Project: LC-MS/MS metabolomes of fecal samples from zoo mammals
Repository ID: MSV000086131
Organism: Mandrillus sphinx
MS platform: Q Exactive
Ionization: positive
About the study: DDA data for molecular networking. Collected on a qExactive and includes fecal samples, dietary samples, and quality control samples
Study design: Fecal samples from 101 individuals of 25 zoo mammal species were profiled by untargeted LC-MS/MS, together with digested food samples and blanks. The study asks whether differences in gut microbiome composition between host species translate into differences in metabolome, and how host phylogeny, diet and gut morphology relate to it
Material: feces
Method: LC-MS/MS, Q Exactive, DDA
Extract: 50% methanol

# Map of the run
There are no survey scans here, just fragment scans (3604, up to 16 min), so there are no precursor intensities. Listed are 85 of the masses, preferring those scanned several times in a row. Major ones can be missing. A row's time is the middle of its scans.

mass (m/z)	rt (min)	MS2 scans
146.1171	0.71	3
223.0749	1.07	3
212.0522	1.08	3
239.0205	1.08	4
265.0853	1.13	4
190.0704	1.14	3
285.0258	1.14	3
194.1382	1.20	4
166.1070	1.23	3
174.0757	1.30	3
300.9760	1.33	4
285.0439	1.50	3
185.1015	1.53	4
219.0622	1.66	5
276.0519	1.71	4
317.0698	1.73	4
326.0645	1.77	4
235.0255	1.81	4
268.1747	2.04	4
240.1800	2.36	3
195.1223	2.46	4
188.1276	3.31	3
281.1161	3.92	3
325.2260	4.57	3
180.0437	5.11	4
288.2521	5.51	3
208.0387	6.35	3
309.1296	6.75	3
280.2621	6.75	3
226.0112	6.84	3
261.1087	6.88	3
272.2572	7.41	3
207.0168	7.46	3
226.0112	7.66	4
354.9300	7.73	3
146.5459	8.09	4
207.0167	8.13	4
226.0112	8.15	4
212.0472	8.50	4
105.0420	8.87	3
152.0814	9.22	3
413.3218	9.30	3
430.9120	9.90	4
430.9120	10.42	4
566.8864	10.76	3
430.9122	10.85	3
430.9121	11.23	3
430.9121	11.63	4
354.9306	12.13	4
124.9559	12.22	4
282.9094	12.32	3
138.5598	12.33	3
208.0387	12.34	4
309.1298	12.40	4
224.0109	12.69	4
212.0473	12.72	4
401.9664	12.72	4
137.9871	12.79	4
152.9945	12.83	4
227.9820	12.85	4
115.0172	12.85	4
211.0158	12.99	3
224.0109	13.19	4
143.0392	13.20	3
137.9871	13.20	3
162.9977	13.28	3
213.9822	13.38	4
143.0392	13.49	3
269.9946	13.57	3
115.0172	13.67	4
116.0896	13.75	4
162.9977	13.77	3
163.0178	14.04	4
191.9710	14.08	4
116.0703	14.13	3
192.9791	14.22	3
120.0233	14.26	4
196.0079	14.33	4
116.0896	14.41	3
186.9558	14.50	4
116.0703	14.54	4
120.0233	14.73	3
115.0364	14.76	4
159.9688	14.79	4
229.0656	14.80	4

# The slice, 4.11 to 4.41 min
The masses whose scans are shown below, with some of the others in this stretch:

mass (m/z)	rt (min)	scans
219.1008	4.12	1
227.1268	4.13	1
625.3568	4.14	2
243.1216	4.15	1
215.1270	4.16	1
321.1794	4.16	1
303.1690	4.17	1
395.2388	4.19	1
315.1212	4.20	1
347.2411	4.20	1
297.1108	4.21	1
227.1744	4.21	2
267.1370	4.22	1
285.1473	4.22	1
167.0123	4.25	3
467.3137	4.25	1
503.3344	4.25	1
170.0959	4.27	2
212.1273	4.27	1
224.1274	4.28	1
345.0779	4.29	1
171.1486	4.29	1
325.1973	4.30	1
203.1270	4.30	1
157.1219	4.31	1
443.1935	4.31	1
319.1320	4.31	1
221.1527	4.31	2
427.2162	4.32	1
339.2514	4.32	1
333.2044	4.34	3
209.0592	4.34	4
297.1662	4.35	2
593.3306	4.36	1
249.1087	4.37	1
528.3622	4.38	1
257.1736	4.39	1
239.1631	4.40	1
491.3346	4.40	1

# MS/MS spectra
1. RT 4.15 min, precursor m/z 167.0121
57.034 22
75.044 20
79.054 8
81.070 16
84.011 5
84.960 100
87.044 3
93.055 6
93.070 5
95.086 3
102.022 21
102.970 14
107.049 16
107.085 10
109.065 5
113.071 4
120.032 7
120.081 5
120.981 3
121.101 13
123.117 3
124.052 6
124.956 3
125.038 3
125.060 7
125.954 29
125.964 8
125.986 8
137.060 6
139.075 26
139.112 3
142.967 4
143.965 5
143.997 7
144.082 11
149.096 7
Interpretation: Likely inorganic or metal-containing ion. This scan alone may not settle the call. (p = 0.78)

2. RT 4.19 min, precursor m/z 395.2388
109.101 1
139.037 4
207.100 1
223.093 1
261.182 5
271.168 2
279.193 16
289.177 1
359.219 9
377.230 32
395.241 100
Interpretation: Ion C20H36NaO6+, likely [M+Na]+ of C20H36O6; structure open. (p = 0.97).
Peak formulas, by exact mass: 395.241 C20H36NaO6+ precursor; 377.230 C20H34NaO5+ loss of H2O; 279.193 C15H28NaO3+; 261.182 C15H26NaO2+; 139.037 C5H8NaO3+

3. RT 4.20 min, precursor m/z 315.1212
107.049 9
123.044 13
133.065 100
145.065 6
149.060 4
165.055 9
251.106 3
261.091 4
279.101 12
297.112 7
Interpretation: Ion C18H19O5+, likely [M+H]+ of C18H18O5; structure open. (p = 0.99).
Structure candidates for C18H18O5 [M+H]+, most likely first: 26% 5-Hydroxyenterolactone, O=C1OCC(Cc2cccc(O)c2)C1Cc1cc(O)cc(O)c1; 10% 4'-Hydroxyenterolactone, O=C1OCC(Cc2ccc(O)c(O)c2)C1Cc1cccc(O)c1; 8% 4-Hydroxyenterolactone, O=C1OCC(Cc2cccc(O)c2)C1Cc1ccc(O)c(O)c1; 4% 6'-Hydroxyenterolactone, O=C1OCC(Cc2cc(O)ccc2O)C1Cc1cccc(O)c1; 4% 6-Hydroxyenterolactone, O=C1OCC(Cc2cccc(O)c2)C1Cc1cc(O)ccc1O; 48% something else
Peak formulas, by exact mass: 297.112 C18H17O4+ loss of H2O; 279.101 C18H15O3+ loss of 2 H2O; 165.055 C9H9O3+; 145.065 C10H9O+; 133.065 C9H9O+; 123.044 C7H7O2+; 107.049 C7H7O+

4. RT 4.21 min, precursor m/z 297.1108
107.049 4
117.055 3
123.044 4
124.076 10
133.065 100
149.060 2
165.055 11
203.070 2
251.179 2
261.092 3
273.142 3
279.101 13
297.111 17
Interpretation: Comes out with scan 3, and the two masses fit one molecule, C18H18O5, as [M+H]+ there and [M+H-H2O]+ here. That would make the ion C18H17O4+.
Peak formulas, by exact mass: 297.111 C18H17O4+ precursor; 279.101 C18H15O3+ loss of H2O; 261.092 C18H13O2+ loss of 2 H2O; 165.055 C9H9O3+; 149.060 C9H9O2+; 133.065 C9H9O+; 123.044 C7H7O2+; 107.049 C7H7O+

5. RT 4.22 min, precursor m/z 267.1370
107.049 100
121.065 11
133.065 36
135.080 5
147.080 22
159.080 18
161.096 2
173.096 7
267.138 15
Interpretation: Ion formula C18H19O2+; adduct and structure open. (p = 1.00).
Peak formulas, by exact mass: 267.138 C18H19O2+ precursor; 173.096 C12H13O+ loss of C6H6O; 159.080 C11H11O+; 147.080 C10H11O+; 135.080 C9H11O+; 133.065 C9H9O+; 121.065 C8H9O+; 107.049 C7H7O+

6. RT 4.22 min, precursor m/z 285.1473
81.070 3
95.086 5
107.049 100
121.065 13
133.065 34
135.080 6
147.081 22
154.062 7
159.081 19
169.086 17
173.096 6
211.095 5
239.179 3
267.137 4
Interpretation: Enterodiol, C18H22O4, [M+H-H2O]+, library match (level 2). SMILES OCC(Cc1cccc(O)c1)C(CO)Cc1cccc(O)c1.
Peak formulas, by exact mass: 267.137 C18H19O2+ loss of H2O; 173.096 C12H13O+; 159.081 C11H11O+; 147.081 C10H11O+; 135.080 C9H11O+; 133.065 C9H9O+; 121.065 C8H9O+; 107.049 C7H7O+ from *Cc1cccc(O)c1

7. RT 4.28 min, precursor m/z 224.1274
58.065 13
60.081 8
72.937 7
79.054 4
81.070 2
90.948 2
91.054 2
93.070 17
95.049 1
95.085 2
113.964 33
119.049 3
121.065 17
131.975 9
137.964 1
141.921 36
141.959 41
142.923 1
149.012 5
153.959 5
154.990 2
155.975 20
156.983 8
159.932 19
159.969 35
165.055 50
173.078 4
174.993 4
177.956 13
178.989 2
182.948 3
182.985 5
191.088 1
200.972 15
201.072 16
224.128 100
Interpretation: Ion formula C12H18NO3+; adduct and structure open. This scan alone may not settle the call. Much of the strong signal is not assigned to this ion.

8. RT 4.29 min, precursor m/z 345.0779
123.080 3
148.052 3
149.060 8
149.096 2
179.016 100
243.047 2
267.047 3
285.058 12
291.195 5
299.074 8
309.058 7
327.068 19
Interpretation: Tentative composition C18H17O5S+. (p = 0.79).
Peak formulas, by exact mass: 327.068 C18H15O4S+ loss of H2O; 309.058 C18H13O3S+ loss of 2 H2O; 299.074 C17H15O3S+ loss of CH2O2; 285.058 C16H13O3S+ loss of C2H4O2; 179.016 C9H7O2S+; 149.060 C9H9O2+

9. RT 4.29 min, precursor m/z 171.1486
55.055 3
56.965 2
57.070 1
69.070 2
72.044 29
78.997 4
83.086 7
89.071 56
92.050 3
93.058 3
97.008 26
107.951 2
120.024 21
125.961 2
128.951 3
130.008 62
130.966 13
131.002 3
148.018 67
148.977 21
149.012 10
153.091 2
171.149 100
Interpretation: Ion C9H19N2O+, likely [M+H]+ of C9H18N2O; structure open.

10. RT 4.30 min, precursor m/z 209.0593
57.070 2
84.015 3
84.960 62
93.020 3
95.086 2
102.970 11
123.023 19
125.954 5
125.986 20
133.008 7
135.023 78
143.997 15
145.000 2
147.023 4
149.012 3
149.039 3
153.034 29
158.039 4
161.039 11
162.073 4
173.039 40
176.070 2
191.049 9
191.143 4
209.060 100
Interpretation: Mass differences fit H2O to 191.049, 2 H2O to 173.039.

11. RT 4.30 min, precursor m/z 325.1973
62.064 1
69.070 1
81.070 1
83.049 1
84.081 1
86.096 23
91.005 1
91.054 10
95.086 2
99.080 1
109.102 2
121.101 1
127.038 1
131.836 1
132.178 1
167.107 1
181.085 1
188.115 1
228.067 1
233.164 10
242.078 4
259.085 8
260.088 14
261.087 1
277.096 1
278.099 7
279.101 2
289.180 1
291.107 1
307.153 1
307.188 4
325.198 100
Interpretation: Mass differences fit H2O to 307.188. Low-mass fragments fit 121.101 C9H13+, 109.102 C8H13+, 95.086 C7H11+, 91.054 C7H7+, 86.096 C5H12N+, 84.081 C5H10N+.

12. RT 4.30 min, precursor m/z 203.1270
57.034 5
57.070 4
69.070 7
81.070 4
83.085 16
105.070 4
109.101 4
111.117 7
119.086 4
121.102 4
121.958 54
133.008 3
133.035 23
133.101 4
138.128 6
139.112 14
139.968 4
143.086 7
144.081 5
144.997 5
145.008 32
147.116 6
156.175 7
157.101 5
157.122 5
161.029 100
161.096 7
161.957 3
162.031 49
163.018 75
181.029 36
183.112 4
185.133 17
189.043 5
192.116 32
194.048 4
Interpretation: Ion C10H19O4+, likely [M+H]+ of C10H18O4; structure open. Much of the strong signal is not assigned to this ion.

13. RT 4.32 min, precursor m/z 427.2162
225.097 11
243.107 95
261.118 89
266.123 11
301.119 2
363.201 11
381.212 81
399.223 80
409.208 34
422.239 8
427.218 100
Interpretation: Mass differences fit H2O to 409.208, CO to 399.223, CH2O2 to 381.212, CH2O2 + H2O to 363.201. Candidate ion formulas, none certain: C21H36N2O3PS+ 0.12.

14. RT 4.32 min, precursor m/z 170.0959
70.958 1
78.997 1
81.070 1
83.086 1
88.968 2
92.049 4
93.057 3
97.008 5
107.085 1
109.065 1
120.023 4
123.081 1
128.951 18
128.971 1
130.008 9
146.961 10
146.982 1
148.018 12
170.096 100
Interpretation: Tentative composition C12H12N+.

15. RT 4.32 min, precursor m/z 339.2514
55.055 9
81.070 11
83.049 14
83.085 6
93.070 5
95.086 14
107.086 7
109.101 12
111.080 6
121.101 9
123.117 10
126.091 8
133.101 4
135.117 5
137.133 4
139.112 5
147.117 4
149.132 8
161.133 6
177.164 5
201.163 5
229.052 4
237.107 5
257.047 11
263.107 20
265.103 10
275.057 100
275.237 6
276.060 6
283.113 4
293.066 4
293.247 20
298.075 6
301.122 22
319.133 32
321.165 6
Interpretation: Ion C20H35O4+, likely [M+H]+ of C20H34O4; structure open. Much of the strong signal is not assigned to this ion.

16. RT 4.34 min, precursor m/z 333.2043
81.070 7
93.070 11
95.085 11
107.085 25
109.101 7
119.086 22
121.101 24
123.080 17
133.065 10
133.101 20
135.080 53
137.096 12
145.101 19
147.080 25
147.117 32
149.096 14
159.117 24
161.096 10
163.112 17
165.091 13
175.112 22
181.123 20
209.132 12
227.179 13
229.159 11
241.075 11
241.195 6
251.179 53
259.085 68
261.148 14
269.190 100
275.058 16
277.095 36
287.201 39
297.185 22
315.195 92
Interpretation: Mass differences fit H2O to 315.195, 2 H2O to 297.185, CH2O2 to 287.201, CH2O2 + H2O to 269.190. Low-mass fragments fit 163.112 C11H15O+, 159.117 C12H15+, 149.096 C10H13O+, 147.117 C11H15+, 145.101 C11H13+, 137.096 C9H13O+, 135.080 C9H11O+, 133.101 C10H13+, 123.080 C8H11O+, 121.101 C9H13+, 119.086 C9H11+, 109.101 C8H13+, 107.085 C8H11+, 95.085 C7H11+, 93.070 C7H9+, 81.070 C6H9+.

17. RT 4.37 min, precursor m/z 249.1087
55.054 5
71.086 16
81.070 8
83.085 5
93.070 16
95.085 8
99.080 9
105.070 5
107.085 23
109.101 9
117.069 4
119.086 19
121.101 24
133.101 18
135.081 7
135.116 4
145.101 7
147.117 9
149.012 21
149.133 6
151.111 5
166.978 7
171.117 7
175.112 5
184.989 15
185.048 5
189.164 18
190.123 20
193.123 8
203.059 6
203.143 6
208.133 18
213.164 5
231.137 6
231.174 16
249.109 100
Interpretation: Tentative composition C12H18NaO4+. This spectrum alone may not be enough to confirm it. (p = 0.78).
Peak formulas, by exact mass: 249.109 C12H18NaO4+ precursor; 175.112 C12H15O+; 151.111 C10H15O+ loss of C2H3NaO3; 147.117 C11H15+; 145.101 C11H13+; 135.116 C10H15+; 135.081 C9H11O+; 133.101 C10H13+; 121.101 C9H13+; 119.086 C9H11+; 117.069 C9H9+; 109.101 C8H13+; 107.085 C8H11+; 105.070 C8H9+; 99.080 C6H11O+; 95.085 C7H11+; 93.070 C7H9+; 83.085 C6H11+; 81.070 C6H9+; 71.086 C5H11+; 55.054 C4H7+

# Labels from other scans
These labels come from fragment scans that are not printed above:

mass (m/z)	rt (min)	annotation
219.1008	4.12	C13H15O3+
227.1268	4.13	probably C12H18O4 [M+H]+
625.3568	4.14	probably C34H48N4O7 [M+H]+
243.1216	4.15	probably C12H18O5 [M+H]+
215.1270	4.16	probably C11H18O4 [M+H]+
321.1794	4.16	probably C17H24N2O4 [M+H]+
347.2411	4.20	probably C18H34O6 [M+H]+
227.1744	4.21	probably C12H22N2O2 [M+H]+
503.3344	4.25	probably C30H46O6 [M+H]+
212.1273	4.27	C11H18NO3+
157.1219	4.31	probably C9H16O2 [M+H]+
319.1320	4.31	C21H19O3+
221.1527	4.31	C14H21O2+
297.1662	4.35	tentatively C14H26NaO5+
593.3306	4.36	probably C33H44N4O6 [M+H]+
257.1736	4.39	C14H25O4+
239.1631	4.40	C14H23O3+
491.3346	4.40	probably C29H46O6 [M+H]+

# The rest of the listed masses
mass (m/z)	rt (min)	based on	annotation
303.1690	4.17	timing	probably [M+H-H2O]+ of the molecule that gives 321.1794 (C17H24N2O4)
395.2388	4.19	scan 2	probably C20H36O6 [M+Na]+
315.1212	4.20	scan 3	probably C18H18O5 [M+H]+
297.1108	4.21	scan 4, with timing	probably [M+H-H2O]+ of the molecule that gives 315.1212 (C18H18O5)
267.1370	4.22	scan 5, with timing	probably [M+H-2H2O]+ of the molecule that gives 285.1473 (putatively Enterodiol)
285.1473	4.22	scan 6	putatively Enterodiol, C18H22O4 [M+H-H2O]+
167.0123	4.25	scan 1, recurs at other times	probably an inorganic or metal-containing ion (perhaps background, or a peak's tail)
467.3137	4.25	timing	probably [M+H-2H2O]+ of the molecule that gives 503.3344 (C30H46O6)
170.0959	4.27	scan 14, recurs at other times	tentatively C12H12N+ (perhaps background, or a peak's tail)
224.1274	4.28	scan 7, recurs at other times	probably C12H18NO3+ (the spectrum may be mixed) (perhaps background, or a peak's tail)
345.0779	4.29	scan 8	tentatively C18H17O5S+
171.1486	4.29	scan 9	probably C9H18N2O [M+H]+
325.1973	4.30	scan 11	no label
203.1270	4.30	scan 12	probably C10H18O4 [M+H]+ (the spectrum may be mixed)
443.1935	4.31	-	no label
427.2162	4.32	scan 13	no label
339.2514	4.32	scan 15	probably C20H34O4 [M+H]+ (the spectrum may be mixed)
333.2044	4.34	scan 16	no label
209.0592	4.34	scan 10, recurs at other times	no label (perhaps background, or a peak's tail)
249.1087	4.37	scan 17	tentatively C12H18NaO4+
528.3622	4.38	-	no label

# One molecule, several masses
- At 4.16 min, 2 masses probably come from one molecule, C17H24N2O4: 321.1794 [M+H]+ and 303.1690 [M+H-H2O]+.
- At 4.20 min, 2 masses probably come from one molecule, C18H18O5: 315.1212 [M+H]+ and 297.1108 [M+H-H2O]+.
- At 4.22 min, 2 masses probably come from one molecule, putatively Enterodiol (C18H22O4): 285.1473 [M+H-H2O]+ and 267.1370 [M+H-2H2O]+.
- At 4.25 min, 2 masses probably come from one molecule, C30H46O6: 503.3344 [M+H]+ and 467.3137 [M+H-2H2O]+.